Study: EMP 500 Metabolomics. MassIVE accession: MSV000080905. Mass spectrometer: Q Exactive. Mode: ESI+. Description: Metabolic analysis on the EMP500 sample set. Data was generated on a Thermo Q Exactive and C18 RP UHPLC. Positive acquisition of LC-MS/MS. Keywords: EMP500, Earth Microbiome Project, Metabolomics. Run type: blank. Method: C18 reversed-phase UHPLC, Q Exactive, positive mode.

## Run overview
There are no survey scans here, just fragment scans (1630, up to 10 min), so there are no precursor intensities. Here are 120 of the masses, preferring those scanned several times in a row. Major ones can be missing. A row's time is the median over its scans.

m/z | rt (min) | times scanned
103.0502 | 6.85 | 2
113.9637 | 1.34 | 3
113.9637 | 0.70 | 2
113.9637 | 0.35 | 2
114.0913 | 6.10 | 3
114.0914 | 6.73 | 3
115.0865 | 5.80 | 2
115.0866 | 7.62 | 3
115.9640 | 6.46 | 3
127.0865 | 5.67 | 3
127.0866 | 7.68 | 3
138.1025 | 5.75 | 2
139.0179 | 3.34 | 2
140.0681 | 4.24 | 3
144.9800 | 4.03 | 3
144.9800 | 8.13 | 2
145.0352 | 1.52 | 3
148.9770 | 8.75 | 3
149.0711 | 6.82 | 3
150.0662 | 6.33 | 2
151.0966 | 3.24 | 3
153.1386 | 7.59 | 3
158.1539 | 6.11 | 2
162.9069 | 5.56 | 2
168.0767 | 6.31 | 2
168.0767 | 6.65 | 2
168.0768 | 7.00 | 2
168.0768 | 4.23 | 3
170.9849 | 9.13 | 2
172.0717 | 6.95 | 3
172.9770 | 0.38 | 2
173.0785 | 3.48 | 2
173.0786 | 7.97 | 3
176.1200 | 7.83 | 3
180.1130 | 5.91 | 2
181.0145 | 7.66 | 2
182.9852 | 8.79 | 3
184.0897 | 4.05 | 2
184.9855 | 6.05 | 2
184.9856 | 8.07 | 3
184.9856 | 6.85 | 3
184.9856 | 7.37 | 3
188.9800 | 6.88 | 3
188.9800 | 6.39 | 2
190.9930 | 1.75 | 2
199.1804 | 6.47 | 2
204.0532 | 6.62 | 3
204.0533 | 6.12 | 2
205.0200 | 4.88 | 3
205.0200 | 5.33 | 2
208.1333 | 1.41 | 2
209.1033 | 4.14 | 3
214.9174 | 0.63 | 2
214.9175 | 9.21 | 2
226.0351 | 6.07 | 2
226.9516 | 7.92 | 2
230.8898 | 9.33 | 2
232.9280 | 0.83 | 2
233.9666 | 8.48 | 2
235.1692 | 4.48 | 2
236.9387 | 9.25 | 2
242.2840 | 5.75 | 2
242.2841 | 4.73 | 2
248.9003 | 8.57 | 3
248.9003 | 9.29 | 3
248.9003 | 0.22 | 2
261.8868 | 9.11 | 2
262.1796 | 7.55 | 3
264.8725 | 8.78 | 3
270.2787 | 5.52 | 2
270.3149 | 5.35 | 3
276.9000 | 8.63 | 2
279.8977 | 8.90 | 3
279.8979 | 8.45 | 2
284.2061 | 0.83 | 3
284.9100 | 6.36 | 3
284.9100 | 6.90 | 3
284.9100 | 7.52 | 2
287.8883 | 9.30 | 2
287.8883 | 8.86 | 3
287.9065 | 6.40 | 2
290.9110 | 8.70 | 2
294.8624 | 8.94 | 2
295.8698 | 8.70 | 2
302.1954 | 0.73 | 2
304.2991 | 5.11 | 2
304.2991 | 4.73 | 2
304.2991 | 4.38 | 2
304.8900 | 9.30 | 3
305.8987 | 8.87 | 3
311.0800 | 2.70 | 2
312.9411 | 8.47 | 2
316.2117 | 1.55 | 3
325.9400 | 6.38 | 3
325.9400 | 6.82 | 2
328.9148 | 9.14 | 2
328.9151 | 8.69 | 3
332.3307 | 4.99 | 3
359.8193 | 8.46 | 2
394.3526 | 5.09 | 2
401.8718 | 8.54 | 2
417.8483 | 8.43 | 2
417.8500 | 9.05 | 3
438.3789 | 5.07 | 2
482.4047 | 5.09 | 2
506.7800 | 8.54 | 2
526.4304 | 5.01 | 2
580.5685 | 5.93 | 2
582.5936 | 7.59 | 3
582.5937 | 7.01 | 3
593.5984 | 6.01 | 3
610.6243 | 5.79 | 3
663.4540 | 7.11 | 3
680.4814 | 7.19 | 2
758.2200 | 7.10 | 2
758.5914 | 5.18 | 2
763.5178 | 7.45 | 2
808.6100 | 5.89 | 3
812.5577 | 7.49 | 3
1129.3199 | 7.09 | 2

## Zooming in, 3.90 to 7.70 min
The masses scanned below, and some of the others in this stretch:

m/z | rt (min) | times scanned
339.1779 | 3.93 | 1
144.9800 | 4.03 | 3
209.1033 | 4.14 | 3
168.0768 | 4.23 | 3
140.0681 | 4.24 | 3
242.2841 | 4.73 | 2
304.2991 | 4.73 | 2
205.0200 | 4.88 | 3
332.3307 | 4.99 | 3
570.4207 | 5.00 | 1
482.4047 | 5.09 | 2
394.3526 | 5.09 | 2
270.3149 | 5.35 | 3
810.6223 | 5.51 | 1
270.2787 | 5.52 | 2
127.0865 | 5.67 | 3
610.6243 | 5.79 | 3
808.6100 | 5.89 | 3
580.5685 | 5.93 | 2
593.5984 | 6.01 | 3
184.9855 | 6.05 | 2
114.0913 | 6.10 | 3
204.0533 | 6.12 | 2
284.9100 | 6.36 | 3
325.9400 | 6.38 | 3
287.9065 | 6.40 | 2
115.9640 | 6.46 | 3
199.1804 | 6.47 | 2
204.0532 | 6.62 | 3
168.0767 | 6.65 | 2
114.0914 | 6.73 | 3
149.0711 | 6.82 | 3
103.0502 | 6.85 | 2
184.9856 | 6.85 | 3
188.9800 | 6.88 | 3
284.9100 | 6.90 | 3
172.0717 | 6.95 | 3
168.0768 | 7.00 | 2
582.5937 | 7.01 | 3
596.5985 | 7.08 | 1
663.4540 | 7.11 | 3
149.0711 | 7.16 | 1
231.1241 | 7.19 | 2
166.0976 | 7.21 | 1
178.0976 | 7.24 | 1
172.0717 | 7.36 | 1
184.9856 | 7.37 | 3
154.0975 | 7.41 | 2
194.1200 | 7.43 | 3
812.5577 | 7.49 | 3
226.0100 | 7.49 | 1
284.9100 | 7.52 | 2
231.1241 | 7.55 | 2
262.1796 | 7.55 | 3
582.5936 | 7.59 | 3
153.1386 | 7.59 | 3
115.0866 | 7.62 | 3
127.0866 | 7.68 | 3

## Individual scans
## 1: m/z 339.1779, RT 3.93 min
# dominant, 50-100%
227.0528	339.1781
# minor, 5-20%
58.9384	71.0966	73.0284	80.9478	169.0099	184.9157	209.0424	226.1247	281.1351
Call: Ion C16H28NaO6+, likely [M+Na]+ of C16H28O6; structure open.
Peaks:
  73.0284 C3H5O2+
  169.0099 C5H6NaO5+
  209.0424 C8H10NaO5+
  227.0528 C8H12NaO6+
  339.1781 precursor

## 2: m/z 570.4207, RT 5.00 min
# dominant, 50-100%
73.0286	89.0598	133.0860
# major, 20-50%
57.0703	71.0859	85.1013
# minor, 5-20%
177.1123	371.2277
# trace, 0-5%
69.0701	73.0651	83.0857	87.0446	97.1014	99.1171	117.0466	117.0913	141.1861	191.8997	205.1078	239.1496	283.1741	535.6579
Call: Level 3: related to the [M+NH4]+ ion of Polidocanol, CCCCCCCCCCCCOCCOCCOCCOCCOCCOCCOCCOCCOCCO, with -C2H6 (-30.0470 Da). 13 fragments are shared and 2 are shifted. Formula C28H56O10, [M+NH4]+. The formula is firmer than the structure.
Peaks:
  57.0703 C4H9+
  69.0701 C5H9+
  71.0859 C5H11+
  73.0651 C4H9O+
  83.0857 C6H11+
  85.1013 C6H13+
  87.0446 C4H7O2+
  89.0598 C4H9O2+
  97.1014 C7H13+
  99.1171 C7H15+
  117.0913 C6H13O2+
  133.0860 C6H13O3+
  177.1123 C8H17O4+
  239.1496 C10H23O6+

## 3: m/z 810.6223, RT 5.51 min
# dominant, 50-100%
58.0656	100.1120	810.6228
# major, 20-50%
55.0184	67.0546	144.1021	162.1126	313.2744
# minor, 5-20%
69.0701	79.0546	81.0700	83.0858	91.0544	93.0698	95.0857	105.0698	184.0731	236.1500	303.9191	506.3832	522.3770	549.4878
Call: Level 3: DGTS 40:7 | C50H83NO7 | [M+H]+.
Peaks:
  55.0184 C3H3O+
  58.0656 C3H8N+
  67.0546 C5H7+
  69.0701 C5H9+
  79.0546 C6H7+
  81.0700 C6H9+
  83.0858 C6H11+
  91.0544 C7H7+
  93.0698 C7H9+
  95.0857 C7H11+
  100.1120 C6H14N+
  105.0698 C8H9+
  144.1021 C7H14NO2+
  162.1126 C7H16NO3+
  236.1500 C10H22NO5+
  313.2744 C19H37O3+
  506.3832 C30H52NO5+
  549.4878 C35H65O4+
  810.6228 precursor

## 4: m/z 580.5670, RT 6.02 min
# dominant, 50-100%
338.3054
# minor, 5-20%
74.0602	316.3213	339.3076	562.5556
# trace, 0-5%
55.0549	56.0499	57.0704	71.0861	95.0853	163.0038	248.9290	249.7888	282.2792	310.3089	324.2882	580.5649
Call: Ion C37H74NO3+, likely [M+H]+ of C37H73NO3; structure open.
Peaks:
  74.0602 C3H8NO+
  316.3213 C19H42NO2+
  338.3054 C21H40NO2+
  562.5556 C37H72NO2+ loss of H2O
  580.5649 precursor

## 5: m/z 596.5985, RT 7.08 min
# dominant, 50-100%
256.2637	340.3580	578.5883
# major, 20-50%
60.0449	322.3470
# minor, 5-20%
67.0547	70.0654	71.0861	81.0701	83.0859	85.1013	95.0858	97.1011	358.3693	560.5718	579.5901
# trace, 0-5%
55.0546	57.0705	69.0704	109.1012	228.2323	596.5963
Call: Ion C38H78NO3+, likely [M+H]+ of C38H77NO3; structure open. Class: Sphingolipids.
Peaks:
  55.0546 C4H7+
  57.0705 C4H9+
  60.0449 C2H6NO+
  67.0547 C5H7+
  70.0654 C4H8N+
  71.0861 C5H11+
  81.0701 C6H9+
  83.0859 C6H11+
  85.1013 C6H13+
  95.0858 C7H11+
  97.1011 C7H13+
  109.1012 C8H13+
  256.2637 C16H34NO+
  322.3470 C22H44N+
  340.3580 C22H46NO+
  358.3693 C22H48NO2+
  578.5883 C38H76NO2+ loss of H2O
  596.5963 precursor

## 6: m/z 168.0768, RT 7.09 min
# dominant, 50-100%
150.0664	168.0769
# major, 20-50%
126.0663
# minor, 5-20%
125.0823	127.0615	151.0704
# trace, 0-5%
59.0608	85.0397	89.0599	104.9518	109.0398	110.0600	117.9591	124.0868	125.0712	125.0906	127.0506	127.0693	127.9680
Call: Ion C7H10N3O2+, likely [M+H]+ of C7H9N3O2; structure open.
Peaks:
  59.0608 C2H7N2+
  126.0663 C5H8N3O+ loss of C2H2O
  127.0506 C5H7N2O2+ loss of C2H3N
  150.0664 C7H8N3O+ loss of H2O
  168.0769 precursor
Ranked candidates for C7H9N3O2 [M+H]+:
  N-(6-methoxypyrimidin-4-yl)acetamide, COc1cc(NC(C)=O)ncn1, p=0.06
  CC(=O)c1c(N)nc(C)[nH]c1=O (in silico), p=0.04
  N-(2-methyl-6-oxo-1H-pyrimidin-4-yl)acetamide, CC(=O)Nc1cc(=O)[nH]c(C)n1 (in silico), p=0.03
  none of these, p=0.87

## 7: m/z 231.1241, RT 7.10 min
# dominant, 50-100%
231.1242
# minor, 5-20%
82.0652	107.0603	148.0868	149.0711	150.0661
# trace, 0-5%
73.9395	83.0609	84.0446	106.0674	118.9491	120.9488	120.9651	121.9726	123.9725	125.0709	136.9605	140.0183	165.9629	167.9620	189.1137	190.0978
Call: The ion is C12H15N4O+.
Peaks:
  82.0652 C5H8N+
  83.0609 C4H7N2+
  84.0446 C4H6NO+
  107.0603 C6H7N2+
  125.0709 C6H9N2O+
  148.0868 C8H10N3+ loss of C4H5NO
  149.0711 C8H9N2O+ loss of C4H6N2
  150.0661 C7H8N3O+ loss of C5H7N
  189.1137 C10H13N4+ loss of C2H2O
  190.0978 C10H12N3O+ loss of C2H3N
  231.1242 precursor

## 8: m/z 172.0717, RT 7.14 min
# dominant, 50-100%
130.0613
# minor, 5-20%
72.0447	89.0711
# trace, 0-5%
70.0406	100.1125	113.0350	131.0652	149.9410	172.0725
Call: Ion C6H10N3O3+, likely [M+H]+ of C6H9N3O3; structure open.
Peaks:
  72.0447 C3H6NO+
  89.0711 C3H9N2O+ loss of C3HNO2
  130.0613 C4H8N3O2+ loss of C2H2O
  172.0725 precursor
Ranked candidates for C6H9N3O3 [M+H]+:
  1-[2-(nitromethylidene)imidazolidin-1-yl]ethanone, CC(=O)N1CCNC1=C[N+](=O)[O-], p=0.11
  none of these, p=0.89

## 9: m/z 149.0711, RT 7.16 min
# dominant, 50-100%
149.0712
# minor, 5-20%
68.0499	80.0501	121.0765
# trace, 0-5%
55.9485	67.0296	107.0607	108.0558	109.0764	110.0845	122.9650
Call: The ion is C8H9N2O+.
Peaks:
  67.0296 C3H3N2+ loss of C5H6O
  68.0499 C4H6N+ loss of C4H3NO
  80.0501 C5H6N+ loss of C3H3NO
  107.0607 C6H7N2+ loss of C2H2O
  121.0765 C7H9N2+ loss of CO
  149.0712 precursor

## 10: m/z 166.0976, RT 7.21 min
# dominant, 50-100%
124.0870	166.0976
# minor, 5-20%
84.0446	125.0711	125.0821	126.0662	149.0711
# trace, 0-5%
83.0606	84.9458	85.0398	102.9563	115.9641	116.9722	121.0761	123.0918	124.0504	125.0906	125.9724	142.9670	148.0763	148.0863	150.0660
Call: The ion is C8H12N3O+.
Peaks:
  84.0446 C4H6NO+ loss of C4H6N2
  124.0870 C6H10N3+ loss of C2H2O
  125.0711 C6H9N2O+ loss of C2H3N
  126.0662 C5H8N3O+ loss of C3H4
  148.0863 C8H10N3+ loss of H2O
  149.0711 C8H9N2O+ loss of NH3
  166.0976 precursor

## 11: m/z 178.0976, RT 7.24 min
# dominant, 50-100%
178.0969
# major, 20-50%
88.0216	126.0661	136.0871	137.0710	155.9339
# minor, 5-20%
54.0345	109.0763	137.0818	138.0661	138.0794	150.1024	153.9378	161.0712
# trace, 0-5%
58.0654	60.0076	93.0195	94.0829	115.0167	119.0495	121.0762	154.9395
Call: The ion is C9H12N3O+.
Peaks:
  54.0345 C3H4N+
  58.0654 C3H8N+
  109.0763 C6H9N2+ loss of C3H3NO
  119.0495 C8H7O+ loss of CH5N3
  121.0762 C7H9N2+ loss of C2H3NO
  126.0661 C5H8N3O+ loss of C4H4
  136.0871 C7H10N3+ loss of C2H2O
  137.0710 C7H9N2O+ loss of C2H3N
  138.0661 C6H8N3O+ loss of C3H4
  138.0794 C7H10N2O+•
  150.1024 C8H12N3+ loss of CO
  161.0712 C9H9N2O+ loss of NH3
  178.0969 precursor

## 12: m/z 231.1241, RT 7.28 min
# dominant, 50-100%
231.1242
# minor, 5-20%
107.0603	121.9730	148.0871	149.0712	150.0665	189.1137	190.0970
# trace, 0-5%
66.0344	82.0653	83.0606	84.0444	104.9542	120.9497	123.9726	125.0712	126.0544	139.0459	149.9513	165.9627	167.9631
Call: The ion is C12H15N4O+.
Peaks:
  66.0344 C4H4N+
  82.0653 C5H8N+
  83.0606 C4H7N2+
  84.0444 C4H6NO+
  107.0603 C6H7N2+
  125.0712 C6H9N2O+
  148.0871 C8H10N3+ loss of C4H5NO
  149.0712 C8H9N2O+ loss of C4H6N2
  150.0665 C7H8N3O+ loss of C5H7N
  189.1137 C10H13N4+ loss of C2H2O
  190.0970 C10H12N3O+ loss of C2H3N
  231.1242 precursor

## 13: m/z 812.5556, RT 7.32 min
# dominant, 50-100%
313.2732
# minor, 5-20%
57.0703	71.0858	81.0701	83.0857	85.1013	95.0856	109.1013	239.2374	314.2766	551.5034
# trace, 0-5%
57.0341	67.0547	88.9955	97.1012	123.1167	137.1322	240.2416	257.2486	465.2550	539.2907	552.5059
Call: [M+NH4]+ of SQDG 16:0_16:0, C41H78O12S (rule-based lipid annotation).
Peaks:
  57.0703 C4H9+
  71.0858 C5H11+
  81.0701 C6H9+
  83.0857 C6H11+
  85.1013 C6H13+
  95.0856 C7H11+
  109.1013 C8H13+
  239.2374 C16H31O+
  313.2732 C19H37O3+
  551.5034 C35H67O4+

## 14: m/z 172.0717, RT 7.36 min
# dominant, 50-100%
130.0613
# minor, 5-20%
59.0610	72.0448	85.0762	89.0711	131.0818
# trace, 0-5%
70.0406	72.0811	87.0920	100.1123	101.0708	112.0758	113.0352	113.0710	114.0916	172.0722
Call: Ion C6H10N3O3+, likely [M+H]+ of C6H9N3O3; structure open.
Peaks:
  59.0610 C2H7N2+
  72.0448 C3H6NO+
  85.0762 C4H9N2+ loss of C2HNO3
  89.0711 C3H9N2O+ loss of C3HNO2
  130.0613 C4H8N3O2+ loss of C2H2O
  172.0722 precursor
Ranked candidates for C6H9N3O3 [M+H]+:
  CC(=O)NC1CNC(=O)NC1=O (in silico), p=0.09
  N-(4-methyl-2,5-dioxoimidazolidin-4-yl)acetamide, CC(=O)NC1(C)NC(=O)NC1=O, p=0.08
  N-[(2,5-dioxoimidazolidin-4-yl)methyl]acetamide, CC(=O)NCC1NC(=O)NC1=O, p=0.07
  N-(3-methyl-2,5-dioxoimidazolidin-4-yl)acetamide, CC(=O)NC1C(=O)NC(=O)N1C, p=0.05
  none of these, p=0.71

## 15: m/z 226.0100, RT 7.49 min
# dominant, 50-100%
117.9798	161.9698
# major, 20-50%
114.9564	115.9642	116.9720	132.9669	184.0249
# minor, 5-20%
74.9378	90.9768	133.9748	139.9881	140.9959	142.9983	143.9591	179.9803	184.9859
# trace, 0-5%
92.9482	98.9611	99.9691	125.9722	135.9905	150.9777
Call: Reads as inorganic or metal-containing ion.

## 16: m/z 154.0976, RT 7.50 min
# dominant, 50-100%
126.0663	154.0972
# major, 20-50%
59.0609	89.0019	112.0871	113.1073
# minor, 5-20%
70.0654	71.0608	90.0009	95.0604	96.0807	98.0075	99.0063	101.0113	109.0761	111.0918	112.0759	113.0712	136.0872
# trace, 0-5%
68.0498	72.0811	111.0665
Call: Ion C7H12N3O+, likely [M+H]+ of C7H11N3O; structure open.
Peaks:
  59.0609 C2H7N2+ loss of C5H5NO
  68.0498 C4H6N+ loss of C3H6N2O
  70.0654 C4H8N+ loss of C3H4N2O
  71.0608 C3H7N2+ loss of C4H5NO
  72.0811 C4H10N+ loss of C3H2N2O
  95.0604 C5H7N2+ loss of C2H5NO
  96.0807 C6H10N+ loss of CH2N2O
  109.0761 C6H9N2+ loss of CH3NO
  111.0918 C6H11N2+ loss of HNCO
  112.0759 C6H10NO+ loss of CH2N2
  112.0871 C5H10N3+ loss of C2H2O
  113.0712 C5H9N2O+ loss of C2H3N
  126.0663 C5H8N3O+ loss of C2H4
  136.0872 C7H10N3+ loss of H2O
  154.0972 precursor
Ranked candidates for C7H11N3O [M+H]+:
  N-Acetylhistamine, CC(=O)NCCc1c[nH]cn1, p=0.34
  none of these, p=0.66

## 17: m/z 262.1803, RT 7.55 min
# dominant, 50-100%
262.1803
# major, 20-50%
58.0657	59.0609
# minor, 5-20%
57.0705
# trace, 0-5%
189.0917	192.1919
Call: The ion is C16H24NO2+. A better scan would help confirm this.
Peaks:
  57.0705 C4H9+
  58.0657 C3H8N+
  189.0917 C12H13O2+ loss of C4H11N
  262.1803 precursor

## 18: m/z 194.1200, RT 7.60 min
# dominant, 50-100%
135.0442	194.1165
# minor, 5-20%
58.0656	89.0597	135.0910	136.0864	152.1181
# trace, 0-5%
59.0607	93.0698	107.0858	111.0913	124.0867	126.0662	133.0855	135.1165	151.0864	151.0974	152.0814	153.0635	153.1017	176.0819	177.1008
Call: Ion C11H16NO2+, likely [M+H]+ of C11H15NO2; structure open.
Peaks:
  58.0656 C3H8N+
  135.0442 C8H7O2+ loss of C3H9N
  135.1165 C10H15+ loss of CHNO2
  194.1165 precursor

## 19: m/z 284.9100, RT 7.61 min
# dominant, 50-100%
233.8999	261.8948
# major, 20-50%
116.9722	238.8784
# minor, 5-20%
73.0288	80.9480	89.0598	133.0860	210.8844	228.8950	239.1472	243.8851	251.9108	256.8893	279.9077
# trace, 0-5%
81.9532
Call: Reads as inorganic or metal-containing ion.

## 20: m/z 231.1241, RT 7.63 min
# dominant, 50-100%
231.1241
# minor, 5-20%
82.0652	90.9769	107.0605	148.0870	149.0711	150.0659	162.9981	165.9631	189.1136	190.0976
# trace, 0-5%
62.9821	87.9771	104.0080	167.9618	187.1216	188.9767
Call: The ion is C12H15N4O+. A better scan would help confirm this.
Peaks:
  82.0652 C5H8N+
  107.0605 C6H7N2+
  148.0870 C8H10N3+ loss of C4H5NO
  149.0711 C8H9N2O+ loss of C4H6N2
  150.0659 C7H8N3O+ loss of C5H7N
  189.1136 C10H13N4+ loss of C2H2O
  190.0976 C10H12N3O+ loss of C2H3N
  231.1241 precursor

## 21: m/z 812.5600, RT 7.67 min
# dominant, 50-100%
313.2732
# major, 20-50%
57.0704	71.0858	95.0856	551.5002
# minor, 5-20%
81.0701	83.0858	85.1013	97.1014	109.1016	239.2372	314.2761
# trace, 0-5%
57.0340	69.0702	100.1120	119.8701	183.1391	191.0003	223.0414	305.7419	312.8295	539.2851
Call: Low-mass fragments fit 109.1016 C8H13+, 97.1014 C7H13+, 95.0856 C7H11+, 85.1013 C6H13+, 83.0858 C6H11+, 81.0701 C6H9+, 71.0858 C5H11+.

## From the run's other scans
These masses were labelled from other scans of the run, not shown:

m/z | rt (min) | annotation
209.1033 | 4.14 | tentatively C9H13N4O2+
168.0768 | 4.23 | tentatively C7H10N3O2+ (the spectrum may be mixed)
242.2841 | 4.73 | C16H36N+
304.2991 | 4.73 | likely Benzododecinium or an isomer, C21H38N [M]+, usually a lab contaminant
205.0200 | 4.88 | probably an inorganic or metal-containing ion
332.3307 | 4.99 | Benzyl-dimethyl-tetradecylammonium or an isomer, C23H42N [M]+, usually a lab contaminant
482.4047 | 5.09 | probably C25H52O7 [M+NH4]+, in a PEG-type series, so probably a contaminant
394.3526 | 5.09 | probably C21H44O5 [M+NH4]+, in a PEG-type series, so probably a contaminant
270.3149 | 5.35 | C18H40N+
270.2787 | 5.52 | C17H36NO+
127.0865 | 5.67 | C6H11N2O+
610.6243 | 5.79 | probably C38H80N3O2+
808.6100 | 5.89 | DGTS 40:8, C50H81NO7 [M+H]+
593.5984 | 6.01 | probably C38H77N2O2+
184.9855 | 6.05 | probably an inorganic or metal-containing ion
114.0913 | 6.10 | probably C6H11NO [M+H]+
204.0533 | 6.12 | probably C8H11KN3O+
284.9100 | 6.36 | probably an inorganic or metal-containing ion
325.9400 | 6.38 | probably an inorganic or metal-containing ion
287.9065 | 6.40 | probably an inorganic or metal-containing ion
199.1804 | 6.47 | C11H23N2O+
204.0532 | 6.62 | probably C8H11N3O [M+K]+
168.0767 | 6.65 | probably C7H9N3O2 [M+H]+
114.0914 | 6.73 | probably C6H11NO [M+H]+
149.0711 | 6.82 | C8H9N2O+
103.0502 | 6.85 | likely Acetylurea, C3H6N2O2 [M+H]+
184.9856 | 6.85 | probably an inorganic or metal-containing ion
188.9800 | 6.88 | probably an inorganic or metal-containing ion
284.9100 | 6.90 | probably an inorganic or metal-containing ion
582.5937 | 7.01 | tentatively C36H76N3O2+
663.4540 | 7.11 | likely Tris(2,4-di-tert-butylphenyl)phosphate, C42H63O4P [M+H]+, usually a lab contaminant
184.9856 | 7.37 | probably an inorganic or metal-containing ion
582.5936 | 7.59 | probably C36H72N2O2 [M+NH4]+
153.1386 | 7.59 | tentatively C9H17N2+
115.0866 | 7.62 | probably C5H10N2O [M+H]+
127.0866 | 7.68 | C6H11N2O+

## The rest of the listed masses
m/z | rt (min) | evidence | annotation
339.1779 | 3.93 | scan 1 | probably C16H28O6 [M+Na]+
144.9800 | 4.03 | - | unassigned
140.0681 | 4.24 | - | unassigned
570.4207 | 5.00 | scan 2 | probably C28H56O10 [M+NH4]+, in a PEG-type series, so probably a contaminant
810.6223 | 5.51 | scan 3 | DGTS 40:7, C50H83NO7 [M+H]+
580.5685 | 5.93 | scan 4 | probably C37H73NO3 [M+H]+
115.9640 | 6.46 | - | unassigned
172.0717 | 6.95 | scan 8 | probably C6H9N3O3 [M+H]+
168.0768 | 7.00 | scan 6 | probably C7H9N3O2 [M+H]+
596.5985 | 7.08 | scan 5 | probably C38H77NO3 [M+H]+
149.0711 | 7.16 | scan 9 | C8H9N2O+
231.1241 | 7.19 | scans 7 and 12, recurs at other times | C12H15N4O+ (perhaps background, or a peak's tail)
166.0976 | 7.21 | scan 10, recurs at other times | C8H12N3O+ (perhaps background, or a peak's tail)
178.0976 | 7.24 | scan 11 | C9H12N3O+
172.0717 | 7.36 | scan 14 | probably C6H9N3O3 [M+H]+
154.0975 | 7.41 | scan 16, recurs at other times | probably C7H11N3O [M+H]+ (perhaps background, or a peak's tail)
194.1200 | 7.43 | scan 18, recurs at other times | probably C11H15NO2 [M+H]+ (perhaps background, or a peak's tail)
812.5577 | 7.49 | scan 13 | SQDG 16:0_16:0, C41H78O12S [M+NH4]+
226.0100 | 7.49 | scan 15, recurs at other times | probably an inorganic or metal-containing ion (perhaps background, or a peak's tail)
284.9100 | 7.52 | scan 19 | probably an inorganic or metal-containing ion
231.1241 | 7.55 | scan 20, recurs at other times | probably C12H15N4O+ (perhaps background, or a peak's tail)
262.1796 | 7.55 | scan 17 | probably C16H24NO2+